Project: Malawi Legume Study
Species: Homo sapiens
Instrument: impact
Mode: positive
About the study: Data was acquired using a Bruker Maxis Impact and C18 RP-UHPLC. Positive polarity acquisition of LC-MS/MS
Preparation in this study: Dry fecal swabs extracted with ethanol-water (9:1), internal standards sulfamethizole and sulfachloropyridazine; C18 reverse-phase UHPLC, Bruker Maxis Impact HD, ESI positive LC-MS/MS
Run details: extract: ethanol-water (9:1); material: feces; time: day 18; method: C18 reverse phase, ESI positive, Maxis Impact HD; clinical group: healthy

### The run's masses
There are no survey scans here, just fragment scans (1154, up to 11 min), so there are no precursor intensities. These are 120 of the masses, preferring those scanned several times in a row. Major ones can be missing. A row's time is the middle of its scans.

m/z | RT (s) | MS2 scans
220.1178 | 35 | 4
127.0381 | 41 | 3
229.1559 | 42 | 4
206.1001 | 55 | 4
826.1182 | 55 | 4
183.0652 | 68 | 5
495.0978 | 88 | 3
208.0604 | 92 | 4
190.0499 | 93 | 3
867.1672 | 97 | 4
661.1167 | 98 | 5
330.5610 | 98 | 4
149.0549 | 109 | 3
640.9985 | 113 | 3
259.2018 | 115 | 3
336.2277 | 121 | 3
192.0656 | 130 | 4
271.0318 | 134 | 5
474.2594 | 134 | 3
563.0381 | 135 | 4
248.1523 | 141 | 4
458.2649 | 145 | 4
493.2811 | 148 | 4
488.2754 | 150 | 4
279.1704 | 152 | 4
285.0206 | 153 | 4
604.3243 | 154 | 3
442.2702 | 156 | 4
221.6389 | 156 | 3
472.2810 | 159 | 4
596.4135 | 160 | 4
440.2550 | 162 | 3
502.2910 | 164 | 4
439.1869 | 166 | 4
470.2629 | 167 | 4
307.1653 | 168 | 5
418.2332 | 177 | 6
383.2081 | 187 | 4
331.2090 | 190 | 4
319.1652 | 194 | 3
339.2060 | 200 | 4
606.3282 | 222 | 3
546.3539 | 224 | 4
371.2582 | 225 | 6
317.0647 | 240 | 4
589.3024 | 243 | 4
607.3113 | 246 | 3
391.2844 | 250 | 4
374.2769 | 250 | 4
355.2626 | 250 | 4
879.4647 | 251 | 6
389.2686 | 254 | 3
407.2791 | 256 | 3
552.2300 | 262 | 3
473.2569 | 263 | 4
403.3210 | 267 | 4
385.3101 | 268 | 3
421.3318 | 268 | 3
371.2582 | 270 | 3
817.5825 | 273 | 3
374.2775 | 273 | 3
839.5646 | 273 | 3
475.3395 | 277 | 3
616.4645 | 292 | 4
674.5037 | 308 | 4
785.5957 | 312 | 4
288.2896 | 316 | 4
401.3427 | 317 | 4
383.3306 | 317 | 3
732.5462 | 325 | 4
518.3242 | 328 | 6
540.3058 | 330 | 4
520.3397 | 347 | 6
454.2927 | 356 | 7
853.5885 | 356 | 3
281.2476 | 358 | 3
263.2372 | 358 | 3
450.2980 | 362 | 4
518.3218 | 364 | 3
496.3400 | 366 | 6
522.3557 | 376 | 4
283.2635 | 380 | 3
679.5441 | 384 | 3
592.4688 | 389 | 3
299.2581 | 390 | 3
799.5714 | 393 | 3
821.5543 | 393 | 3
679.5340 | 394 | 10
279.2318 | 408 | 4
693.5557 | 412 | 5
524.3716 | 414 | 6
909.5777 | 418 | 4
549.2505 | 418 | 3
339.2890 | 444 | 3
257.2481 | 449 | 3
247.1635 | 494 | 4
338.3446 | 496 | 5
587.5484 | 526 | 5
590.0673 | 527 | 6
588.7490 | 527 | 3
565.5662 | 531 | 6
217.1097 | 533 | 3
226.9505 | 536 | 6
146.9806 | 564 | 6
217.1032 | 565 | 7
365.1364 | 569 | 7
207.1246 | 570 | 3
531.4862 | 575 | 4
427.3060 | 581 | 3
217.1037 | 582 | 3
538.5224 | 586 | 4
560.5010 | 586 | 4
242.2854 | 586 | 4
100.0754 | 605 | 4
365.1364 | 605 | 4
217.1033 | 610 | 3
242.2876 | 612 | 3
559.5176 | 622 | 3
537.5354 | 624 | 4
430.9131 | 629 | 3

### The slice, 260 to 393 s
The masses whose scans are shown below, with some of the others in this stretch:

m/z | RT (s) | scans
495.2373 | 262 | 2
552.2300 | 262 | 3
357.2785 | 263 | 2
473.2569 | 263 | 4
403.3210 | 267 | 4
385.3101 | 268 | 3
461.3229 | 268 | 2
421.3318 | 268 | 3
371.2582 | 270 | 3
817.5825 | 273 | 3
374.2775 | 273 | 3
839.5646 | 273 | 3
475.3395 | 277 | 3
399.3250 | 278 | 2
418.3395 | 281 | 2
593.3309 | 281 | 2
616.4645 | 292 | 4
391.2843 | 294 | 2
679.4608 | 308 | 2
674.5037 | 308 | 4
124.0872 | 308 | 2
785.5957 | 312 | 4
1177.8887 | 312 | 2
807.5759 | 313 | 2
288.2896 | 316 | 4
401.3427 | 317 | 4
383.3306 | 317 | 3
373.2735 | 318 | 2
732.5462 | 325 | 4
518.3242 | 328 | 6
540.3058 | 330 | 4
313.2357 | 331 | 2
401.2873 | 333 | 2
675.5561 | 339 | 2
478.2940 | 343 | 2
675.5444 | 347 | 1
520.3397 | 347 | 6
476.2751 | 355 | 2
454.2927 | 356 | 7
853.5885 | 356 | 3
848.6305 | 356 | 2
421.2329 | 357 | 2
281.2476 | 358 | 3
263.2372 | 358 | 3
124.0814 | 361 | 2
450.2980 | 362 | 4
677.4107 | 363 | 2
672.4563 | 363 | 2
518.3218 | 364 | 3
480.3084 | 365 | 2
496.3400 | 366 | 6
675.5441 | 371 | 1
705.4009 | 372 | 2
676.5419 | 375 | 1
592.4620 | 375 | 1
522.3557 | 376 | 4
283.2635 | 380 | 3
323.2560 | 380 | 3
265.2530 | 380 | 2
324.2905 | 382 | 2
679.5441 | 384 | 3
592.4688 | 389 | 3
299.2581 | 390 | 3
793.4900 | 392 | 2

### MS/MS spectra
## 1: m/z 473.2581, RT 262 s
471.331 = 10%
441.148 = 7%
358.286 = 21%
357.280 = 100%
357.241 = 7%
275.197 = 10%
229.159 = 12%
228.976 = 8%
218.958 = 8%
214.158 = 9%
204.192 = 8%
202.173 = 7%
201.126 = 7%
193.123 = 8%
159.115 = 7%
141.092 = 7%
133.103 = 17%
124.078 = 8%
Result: C24H41O7S+; most likely C24H40O7S as [M+H]+. No structure assigned. Estimated probability 0.79. Likely class: Steroids and steroid derivatives.
Peaks: 141.092: C8H13O2+; 193.123: C12H17O2+; 201.126: C14H17O+; 229.159: C16H21O+; 357.241: C23H33O3+; 357.280: C21H41O2S+

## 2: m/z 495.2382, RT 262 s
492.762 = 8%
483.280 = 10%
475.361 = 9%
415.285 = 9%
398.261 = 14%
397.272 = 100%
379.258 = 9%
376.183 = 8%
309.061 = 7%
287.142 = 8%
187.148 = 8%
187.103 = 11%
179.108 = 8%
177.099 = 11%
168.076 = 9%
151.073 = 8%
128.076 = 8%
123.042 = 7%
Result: Comes out with scan 1, and the two masses fit one molecule, C24H40O7S, as [M+H]+ there and [M+Na]+ here. The ion is then C24H40NaO7S+.
Peaks: 123.042: C5H8NaO2+; 151.073: C7H12NaO2+; 179.108: C11H15O2+; 187.148: C14H19+; 397.272: C24H38NaO3+; 415.285: C24H40NaO4+
Candidates for C24H40O7S [M+Na]+, with the chance of each: CC(CCC(=O)O)C1CCC2C3CCC4CC(OS(=O)(=O)O)CCC4(C)C3CC(O)C12C: 0.18; Chenodeoxycholic acid sulfate, CC(CCC(=O)O)C1CCC2C3C(OS(=O)(=O)O)CC4CC(O)CCC4(C)C3CCC12C: 0.04; deoxycholic acid 12-sulfate, CC(CCC(=O)O)C1CCC2C3CCC4CC(O)CCC4(C)C3CC(OS(=O)(=O)O)C12C: 0.04; not listed: 0.74

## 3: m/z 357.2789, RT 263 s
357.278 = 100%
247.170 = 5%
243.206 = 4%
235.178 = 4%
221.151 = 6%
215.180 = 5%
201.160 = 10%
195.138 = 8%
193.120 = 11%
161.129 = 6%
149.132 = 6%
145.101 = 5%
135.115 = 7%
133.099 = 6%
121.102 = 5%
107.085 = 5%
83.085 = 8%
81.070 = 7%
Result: The ion is C24H37O2+.

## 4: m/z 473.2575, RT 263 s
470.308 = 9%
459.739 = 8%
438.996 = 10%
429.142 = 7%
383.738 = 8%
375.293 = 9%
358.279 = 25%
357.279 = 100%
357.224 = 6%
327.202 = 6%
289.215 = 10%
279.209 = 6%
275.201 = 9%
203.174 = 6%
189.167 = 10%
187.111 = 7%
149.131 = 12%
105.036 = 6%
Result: C24H41O7S+; most likely C24H40O7S as [M+H]+. No structure assigned.

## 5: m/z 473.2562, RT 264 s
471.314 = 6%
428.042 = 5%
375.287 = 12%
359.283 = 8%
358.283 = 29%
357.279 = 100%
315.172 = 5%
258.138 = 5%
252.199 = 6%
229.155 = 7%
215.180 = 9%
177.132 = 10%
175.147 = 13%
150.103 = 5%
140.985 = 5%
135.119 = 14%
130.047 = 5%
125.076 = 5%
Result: C24H41O7S+; most likely C24H40O7S as [M+H]+. No structure assigned. Estimated probability 0.85. Likely class: Steroids and steroid derivatives.
Peaks: 140.985: C2H5O5S+; 175.147: C13H19+; 177.132: C9H21OS+; 215.180: C16H23+; 357.279: C21H41O2S+; 375.287: C24H39O3+

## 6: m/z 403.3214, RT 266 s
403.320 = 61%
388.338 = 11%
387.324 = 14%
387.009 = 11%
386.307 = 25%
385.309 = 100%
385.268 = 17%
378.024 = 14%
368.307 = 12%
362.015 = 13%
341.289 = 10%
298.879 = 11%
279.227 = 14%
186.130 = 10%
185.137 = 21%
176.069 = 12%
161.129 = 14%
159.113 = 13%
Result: Ion formula probably C26H43O3+. Much of the strong signal is not assigned to this ion.

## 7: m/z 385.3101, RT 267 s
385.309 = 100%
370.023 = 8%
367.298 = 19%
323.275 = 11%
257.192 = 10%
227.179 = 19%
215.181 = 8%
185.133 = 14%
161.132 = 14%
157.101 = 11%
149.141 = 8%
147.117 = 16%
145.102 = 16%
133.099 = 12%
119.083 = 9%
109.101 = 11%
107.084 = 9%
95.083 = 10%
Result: The ion is C26H41O2+.

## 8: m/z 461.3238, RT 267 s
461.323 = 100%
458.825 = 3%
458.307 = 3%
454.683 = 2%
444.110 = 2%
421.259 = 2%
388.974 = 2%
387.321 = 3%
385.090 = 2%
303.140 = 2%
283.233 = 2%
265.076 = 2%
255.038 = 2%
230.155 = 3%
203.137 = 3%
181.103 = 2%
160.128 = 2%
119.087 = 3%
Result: Ion formula probably C28H45O5+. A better scan would help confirm this.

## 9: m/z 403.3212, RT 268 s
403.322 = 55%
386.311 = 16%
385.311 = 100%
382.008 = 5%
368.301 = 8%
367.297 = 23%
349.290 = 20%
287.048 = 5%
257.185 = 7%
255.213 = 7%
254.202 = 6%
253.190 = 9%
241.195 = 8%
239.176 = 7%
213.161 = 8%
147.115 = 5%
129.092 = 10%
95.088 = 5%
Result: Tentatively CC(CCC(O)CCO)C1CCC2C3C(O)CC4CC(O)CCC4(C)C3CC(O)C12C or a related isomer (C26H46O5, [M+H-2H2O]+). Estimated probability 0.62. Likely class: Steroids and steroid derivatives.
Peaks: 129.092: C7H13O2+; 241.195: C18H25+; 349.290: C26H37+; 367.297: C26H39O+; 385.311: C26H41O2+; 403.322: precursor

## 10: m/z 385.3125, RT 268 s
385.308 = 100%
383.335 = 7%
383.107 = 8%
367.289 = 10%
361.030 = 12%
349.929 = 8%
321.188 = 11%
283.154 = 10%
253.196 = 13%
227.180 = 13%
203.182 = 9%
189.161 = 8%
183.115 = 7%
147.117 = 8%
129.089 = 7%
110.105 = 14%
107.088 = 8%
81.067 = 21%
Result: The ion is C26H41O2+. A better scan would help confirm this.

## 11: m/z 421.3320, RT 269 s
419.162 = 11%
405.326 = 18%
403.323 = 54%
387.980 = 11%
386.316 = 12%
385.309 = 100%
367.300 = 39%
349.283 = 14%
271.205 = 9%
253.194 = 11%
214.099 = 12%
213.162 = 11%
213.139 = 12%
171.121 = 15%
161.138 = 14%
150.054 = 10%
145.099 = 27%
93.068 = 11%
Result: Elutes with scan 9, and together they fit one molecule, C26H46O5, as [M+H-2H2O]+ there and [M+H-H2O]+ here. So this ion is probably C26H45O4+.
Peaks: 367.300: C26H39O+; 385.309: C26H41O2+; 403.323: C26H43O3+
Candidates for C26H44O4 [M+H]+, with the chance of each: Obeticholic acid, CCC1C(O)C2C3CCC(C(C)CCC(=O)O)C3(C)CCC2C2(C)CCC(O)CC12: 0.26; CCC1(O)CC2CC(O)CCC2(C)C2CCC3(C)C(C(C)CCC(=O)O)CCC3C21: 0.08; C=C(C)CCC(C)C1CCC2C3CC(O)C4(O)CC(O)CCC4(CO)C3CCC12C: 0.04; not listed: 0.62

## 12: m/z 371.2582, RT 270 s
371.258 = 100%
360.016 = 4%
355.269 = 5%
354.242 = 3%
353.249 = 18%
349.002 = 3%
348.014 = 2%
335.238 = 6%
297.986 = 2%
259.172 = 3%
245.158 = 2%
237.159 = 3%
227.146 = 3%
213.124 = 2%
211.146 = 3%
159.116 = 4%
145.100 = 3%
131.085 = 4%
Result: The ion is C24H35O3+. May be an in-source fragment.

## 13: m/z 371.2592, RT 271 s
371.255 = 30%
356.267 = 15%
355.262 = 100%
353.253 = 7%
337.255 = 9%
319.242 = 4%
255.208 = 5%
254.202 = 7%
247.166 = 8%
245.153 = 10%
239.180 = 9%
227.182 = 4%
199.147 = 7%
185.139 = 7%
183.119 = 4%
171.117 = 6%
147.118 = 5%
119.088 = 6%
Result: The ion is C24H35O3+. May be an in-source fragment.

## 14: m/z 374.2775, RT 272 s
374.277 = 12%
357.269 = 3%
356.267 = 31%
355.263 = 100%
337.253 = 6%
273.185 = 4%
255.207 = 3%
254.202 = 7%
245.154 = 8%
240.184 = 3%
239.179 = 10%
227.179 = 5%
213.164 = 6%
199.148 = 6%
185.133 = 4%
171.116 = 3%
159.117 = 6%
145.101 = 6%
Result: By mass alone: 159.117 C12H15+, 145.101 C11H13+.

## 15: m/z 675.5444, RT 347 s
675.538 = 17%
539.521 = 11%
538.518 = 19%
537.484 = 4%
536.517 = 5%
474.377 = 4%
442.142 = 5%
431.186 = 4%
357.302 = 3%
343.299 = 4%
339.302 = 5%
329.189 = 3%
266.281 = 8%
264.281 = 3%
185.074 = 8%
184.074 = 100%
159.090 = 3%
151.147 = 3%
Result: sphingomyelin; SM 32:1;O2; C37H75N2O6P; [M+H]+.
Peaks: 184.074: C5H15NO4P+; 343.299: C24H39O+; 538.518: C34H68NO3+; 675.538: precursor

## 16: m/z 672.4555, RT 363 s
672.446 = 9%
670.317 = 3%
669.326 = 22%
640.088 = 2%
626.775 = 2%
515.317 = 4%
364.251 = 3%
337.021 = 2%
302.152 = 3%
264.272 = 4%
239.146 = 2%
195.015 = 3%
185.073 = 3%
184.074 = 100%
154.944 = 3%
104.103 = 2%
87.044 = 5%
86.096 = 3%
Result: Tentative formulas, best first: C36H67NO8P+, score 0.09.

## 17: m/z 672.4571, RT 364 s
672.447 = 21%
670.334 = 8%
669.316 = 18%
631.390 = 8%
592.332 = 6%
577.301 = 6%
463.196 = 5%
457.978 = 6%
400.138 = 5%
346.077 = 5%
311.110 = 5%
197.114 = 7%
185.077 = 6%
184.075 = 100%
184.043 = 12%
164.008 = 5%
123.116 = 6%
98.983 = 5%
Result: Ion formula probably C36H67NO8P+. Estimated probability 0.62.
Peaks: 98.983: H4O4P+; 123.116: C9H15+

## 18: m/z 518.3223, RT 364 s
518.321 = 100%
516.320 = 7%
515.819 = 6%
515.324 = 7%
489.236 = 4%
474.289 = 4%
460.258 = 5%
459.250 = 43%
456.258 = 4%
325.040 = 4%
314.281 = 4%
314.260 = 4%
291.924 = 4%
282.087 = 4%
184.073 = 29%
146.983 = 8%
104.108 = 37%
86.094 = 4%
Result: Probably LPC 16:0, C24H50NO7P, as [M+Na]+. Estimated probability 0.75.
Peaks: 104.108: C5H14NO+; 146.983: C2H5NaO4P+; 459.250: C21H41NaO7P+; 518.321: precursor

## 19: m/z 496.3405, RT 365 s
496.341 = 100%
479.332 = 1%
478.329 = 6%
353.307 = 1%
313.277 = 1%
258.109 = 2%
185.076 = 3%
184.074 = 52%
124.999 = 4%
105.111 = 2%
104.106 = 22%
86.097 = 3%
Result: Appears at about the same time as scan 18, and together they fit one molecule, C24H50NO7P, as [M+Na]+ there and [M+H]+ here. LPC 16:0, C24H50NO7P, [M+H]+; lysophosphatidylcholine by its class-specific fragments.
Peaks: 86.097: C5H12N+; 104.106: C5H14NO+; 124.999: C2H6O4P+; 184.074: C5H15NO4P+; 478.329: C24H49NO6P+; 496.341: precursor

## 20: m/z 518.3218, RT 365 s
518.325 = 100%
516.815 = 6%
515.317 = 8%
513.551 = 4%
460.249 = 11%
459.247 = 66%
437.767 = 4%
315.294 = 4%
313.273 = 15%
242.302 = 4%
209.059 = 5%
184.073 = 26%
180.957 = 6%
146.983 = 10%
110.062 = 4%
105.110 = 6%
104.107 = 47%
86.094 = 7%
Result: Probably LPC 16:0, C24H50NO7P, as [M+Na]+. Estimated probability 0.86.
Peaks: 104.107: C5H14NO+; 146.983: C2H5NaO4P+; 313.273: C19H37O3+; 459.247: C21H41NaO7P+; 518.325: precursor

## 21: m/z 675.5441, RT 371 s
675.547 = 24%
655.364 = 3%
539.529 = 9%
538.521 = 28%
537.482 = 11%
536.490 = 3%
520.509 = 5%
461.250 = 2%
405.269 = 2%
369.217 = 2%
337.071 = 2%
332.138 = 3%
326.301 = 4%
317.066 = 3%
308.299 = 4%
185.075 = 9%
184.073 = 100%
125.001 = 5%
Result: SM 32:1;O2, C37H75N2O6P, [M+H]+; sphingomyelin by its class-specific fragments. Sum composition; the individual chains are not resolved.
Peaks: 125.001: C2H6O4P+; 184.073: C5H15NO4P+; 520.509: C34H66NO2+; 538.521: C34H68NO3+; 675.547: precursor

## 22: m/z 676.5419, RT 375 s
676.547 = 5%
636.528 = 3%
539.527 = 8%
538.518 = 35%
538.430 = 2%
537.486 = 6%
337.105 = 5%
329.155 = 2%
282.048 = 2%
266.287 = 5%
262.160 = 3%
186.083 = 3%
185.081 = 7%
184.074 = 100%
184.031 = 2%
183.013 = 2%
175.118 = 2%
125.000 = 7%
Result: C36H75N3O6P+; most likely C36H71N2O6P as [M+NH4]+. No structure assigned. Estimated probability 0.82.
Peaks: 125.000: C2H6O4P+; 184.074: C5H15NO4P+; 676.547: precursor
Candidates for C36H74N3O6P [M+H]+, with the chance of each: CCCCCCCCCCCCCC(=O)NCC(COP(=O)([O-])OCC[N+](C)(C)C)NC(=O)CCCCCCCCCCCCC: 0.13; not listed: 0.87

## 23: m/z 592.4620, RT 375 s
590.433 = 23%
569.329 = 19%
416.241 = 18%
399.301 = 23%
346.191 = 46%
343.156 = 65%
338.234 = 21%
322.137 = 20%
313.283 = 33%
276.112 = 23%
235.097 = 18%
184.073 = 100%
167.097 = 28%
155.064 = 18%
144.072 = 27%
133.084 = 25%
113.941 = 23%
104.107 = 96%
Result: By mass alone: 104.107 C5H14NO+.

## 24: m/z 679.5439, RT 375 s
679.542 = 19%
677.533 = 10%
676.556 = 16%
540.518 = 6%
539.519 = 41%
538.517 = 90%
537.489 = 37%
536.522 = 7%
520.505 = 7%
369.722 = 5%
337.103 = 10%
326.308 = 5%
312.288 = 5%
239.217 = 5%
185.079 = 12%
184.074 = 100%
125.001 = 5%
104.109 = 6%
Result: Ion formula probably C36H76N2O7P+. A better scan would help confirm this. Estimated probability 0.81.
Peaks: 125.001: C2H6O4P+; 184.074: C5H15NO4P+; 312.288: C19H38NO2+; 520.505: C34H66NO2+; 538.517: C34H68NO3+; 679.542: precursor

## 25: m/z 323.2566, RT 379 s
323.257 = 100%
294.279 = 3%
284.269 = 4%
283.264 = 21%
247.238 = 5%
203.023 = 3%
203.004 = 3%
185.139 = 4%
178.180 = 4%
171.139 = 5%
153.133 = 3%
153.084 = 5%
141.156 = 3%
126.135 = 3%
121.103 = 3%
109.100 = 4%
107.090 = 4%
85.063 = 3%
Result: The ion is C20H35O3+. A better scan would help confirm this.

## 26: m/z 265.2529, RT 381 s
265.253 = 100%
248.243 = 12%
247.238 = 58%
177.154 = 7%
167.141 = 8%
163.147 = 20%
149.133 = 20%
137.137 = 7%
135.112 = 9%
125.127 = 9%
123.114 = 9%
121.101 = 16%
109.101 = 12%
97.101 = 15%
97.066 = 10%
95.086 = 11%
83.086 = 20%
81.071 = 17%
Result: The ion is C18H33O+. Estimated probability 1.00.
Peaks: 81.071: C6H9+; 83.086: C6H11+; 95.086: C7H11+; 97.066: C6H9O+; 97.101: C7H13+; 109.101: C8H13+; 121.101: C9H13+; 149.133: C11H17+; 163.147: C12H19+; 265.253: precursor

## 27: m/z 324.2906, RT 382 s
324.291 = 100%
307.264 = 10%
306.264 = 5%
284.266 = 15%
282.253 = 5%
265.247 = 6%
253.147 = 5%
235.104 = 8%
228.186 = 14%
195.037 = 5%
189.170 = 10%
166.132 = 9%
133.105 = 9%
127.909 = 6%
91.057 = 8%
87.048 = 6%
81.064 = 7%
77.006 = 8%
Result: Ion formula probably C20H38NO2+.

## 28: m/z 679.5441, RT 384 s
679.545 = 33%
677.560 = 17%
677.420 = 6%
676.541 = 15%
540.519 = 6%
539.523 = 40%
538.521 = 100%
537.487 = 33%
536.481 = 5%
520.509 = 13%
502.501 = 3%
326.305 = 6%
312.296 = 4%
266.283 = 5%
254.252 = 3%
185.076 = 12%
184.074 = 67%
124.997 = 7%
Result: The ion is C36H76N2O7P+. Estimated probability 0.96.
Peaks: 184.074: C5H15NO4P+; 266.283: C18H36N+; 326.305: C20H40NO2+; 520.509: C34H66NO2+; 536.481: C30H67NO4P+; 538.521: C34H68NO3+; 679.545: precursor

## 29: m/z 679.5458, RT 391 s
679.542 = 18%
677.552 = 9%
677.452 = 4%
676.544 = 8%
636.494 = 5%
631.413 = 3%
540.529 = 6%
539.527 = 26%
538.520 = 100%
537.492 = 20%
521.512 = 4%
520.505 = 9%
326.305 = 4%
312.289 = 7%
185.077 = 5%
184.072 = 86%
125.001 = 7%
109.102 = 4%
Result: The ion is C36H76N2O7P+. Estimated probability 0.96.
Peaks: 125.001: C2H6O4P+; 184.072: C5H15NO4P+; 312.289: C19H38NO2+; 538.520: C34H68NO3+; 636.494: C34H71NO7P+; 679.542: precursor

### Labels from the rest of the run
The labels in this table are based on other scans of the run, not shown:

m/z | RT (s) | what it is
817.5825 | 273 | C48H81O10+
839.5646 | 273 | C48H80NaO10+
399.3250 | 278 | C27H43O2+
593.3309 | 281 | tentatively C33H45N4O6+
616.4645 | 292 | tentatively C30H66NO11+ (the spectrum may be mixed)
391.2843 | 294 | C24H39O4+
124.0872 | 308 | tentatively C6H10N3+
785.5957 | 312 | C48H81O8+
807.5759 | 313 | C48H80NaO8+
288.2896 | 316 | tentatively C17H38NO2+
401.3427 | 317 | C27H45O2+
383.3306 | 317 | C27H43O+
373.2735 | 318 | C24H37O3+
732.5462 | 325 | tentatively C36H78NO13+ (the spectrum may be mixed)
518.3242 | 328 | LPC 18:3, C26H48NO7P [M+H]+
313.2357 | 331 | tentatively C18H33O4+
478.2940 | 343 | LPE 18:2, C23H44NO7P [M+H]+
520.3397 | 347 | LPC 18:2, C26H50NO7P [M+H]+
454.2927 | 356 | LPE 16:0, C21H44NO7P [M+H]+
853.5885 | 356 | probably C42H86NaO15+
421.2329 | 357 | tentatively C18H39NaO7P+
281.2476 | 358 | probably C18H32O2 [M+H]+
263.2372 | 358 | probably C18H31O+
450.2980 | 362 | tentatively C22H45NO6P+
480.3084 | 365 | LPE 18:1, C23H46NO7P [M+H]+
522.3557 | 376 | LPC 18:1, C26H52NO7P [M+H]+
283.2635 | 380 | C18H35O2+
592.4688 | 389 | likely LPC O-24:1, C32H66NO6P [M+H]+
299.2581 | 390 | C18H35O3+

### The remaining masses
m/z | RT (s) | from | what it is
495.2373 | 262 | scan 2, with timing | probably [M+Na]+ of the molecule that gives 473.2569 (C24H40O7S)
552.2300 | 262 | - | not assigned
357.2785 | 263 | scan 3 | probably C24H37O2+
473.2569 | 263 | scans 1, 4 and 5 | probably C24H40O7S [M+H]+
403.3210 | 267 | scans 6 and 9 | tentatively CC(CCC(O)CCO)C1CCC2C3C(O)CC4CC(O)CCC4(C)C3CC(O)C12C or an isomer, C26H46O5 [M+H-2H2O]+
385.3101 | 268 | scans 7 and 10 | probably C26H41O2+
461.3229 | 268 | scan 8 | tentatively C28H45O5+
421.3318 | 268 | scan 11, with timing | probably [M+H-H2O]+ of the molecule that gives 403.3210 (C26H46O5)
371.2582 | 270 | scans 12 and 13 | probably C24H35O3+
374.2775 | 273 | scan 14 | not assigned
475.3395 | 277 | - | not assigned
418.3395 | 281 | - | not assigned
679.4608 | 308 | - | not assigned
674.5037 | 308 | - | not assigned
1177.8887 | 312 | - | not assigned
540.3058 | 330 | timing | probably [M+Na]+ of the molecule that gives 518.3242 (LPC 18:3)
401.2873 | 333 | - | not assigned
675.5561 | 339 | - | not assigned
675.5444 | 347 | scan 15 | SM 32:1;O2, C37H75N2O6P [M+H]+
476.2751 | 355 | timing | probably [M+Na]+ of the molecule that gives 454.2927 (LPE 16:0)
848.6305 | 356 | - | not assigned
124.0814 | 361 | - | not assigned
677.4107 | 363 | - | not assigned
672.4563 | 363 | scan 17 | tentatively C36H67NO8P+
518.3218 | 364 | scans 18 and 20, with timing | probably [M+Na]+ of the molecule that gives 496.3400 (LPC 16:0)
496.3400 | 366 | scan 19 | LPC 16:0, C24H50NO7P [M+H]+
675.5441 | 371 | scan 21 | SM 32:1;O2, C37H75N2O6P [M+H]+
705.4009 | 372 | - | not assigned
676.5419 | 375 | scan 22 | probably C36H71N2O6P [M+NH4]+
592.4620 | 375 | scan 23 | not assigned
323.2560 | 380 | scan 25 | probably C20H35O3+
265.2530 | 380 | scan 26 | C18H33O+
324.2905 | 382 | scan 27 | tentatively C20H38NO2+
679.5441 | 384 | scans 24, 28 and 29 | tentatively C36H76N2O7P+
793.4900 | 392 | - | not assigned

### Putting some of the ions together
- At 263 s, 2 masses probably come from one molecule, C24H40O7S: 473.2569 [M+H]+ and 495.2373 [M+Na]+.
- At 267 s, 2 masses probably come from one molecule, tentatively CC(CCC(O)CCO)C1CCC2C3C(O)CC4CC(O)CCC4(C)C3CC(O)C12C or an isomer (C26H46O5): 403.3210 [M+H-2H2O]+ and 421.3318 [M+H-H2O]+.
- At 328 s, 2 masses probably come from one molecule, LPC 18:3 (C26H48NO7P): 518.3242 [M+H]+ and 540.3058 [M+Na]+.
- At 356 s, 2 masses probably come from one molecule, LPE 16:0 (C21H44NO7P): 454.2927 [M+H]+ and 476.2751 [M+Na]+.
- At 366 s, 2 masses probably come from one molecule, LPC 16:0 (C24H50NO7P): 496.3400 [M+H]+ and 518.3218 [M+Na]+.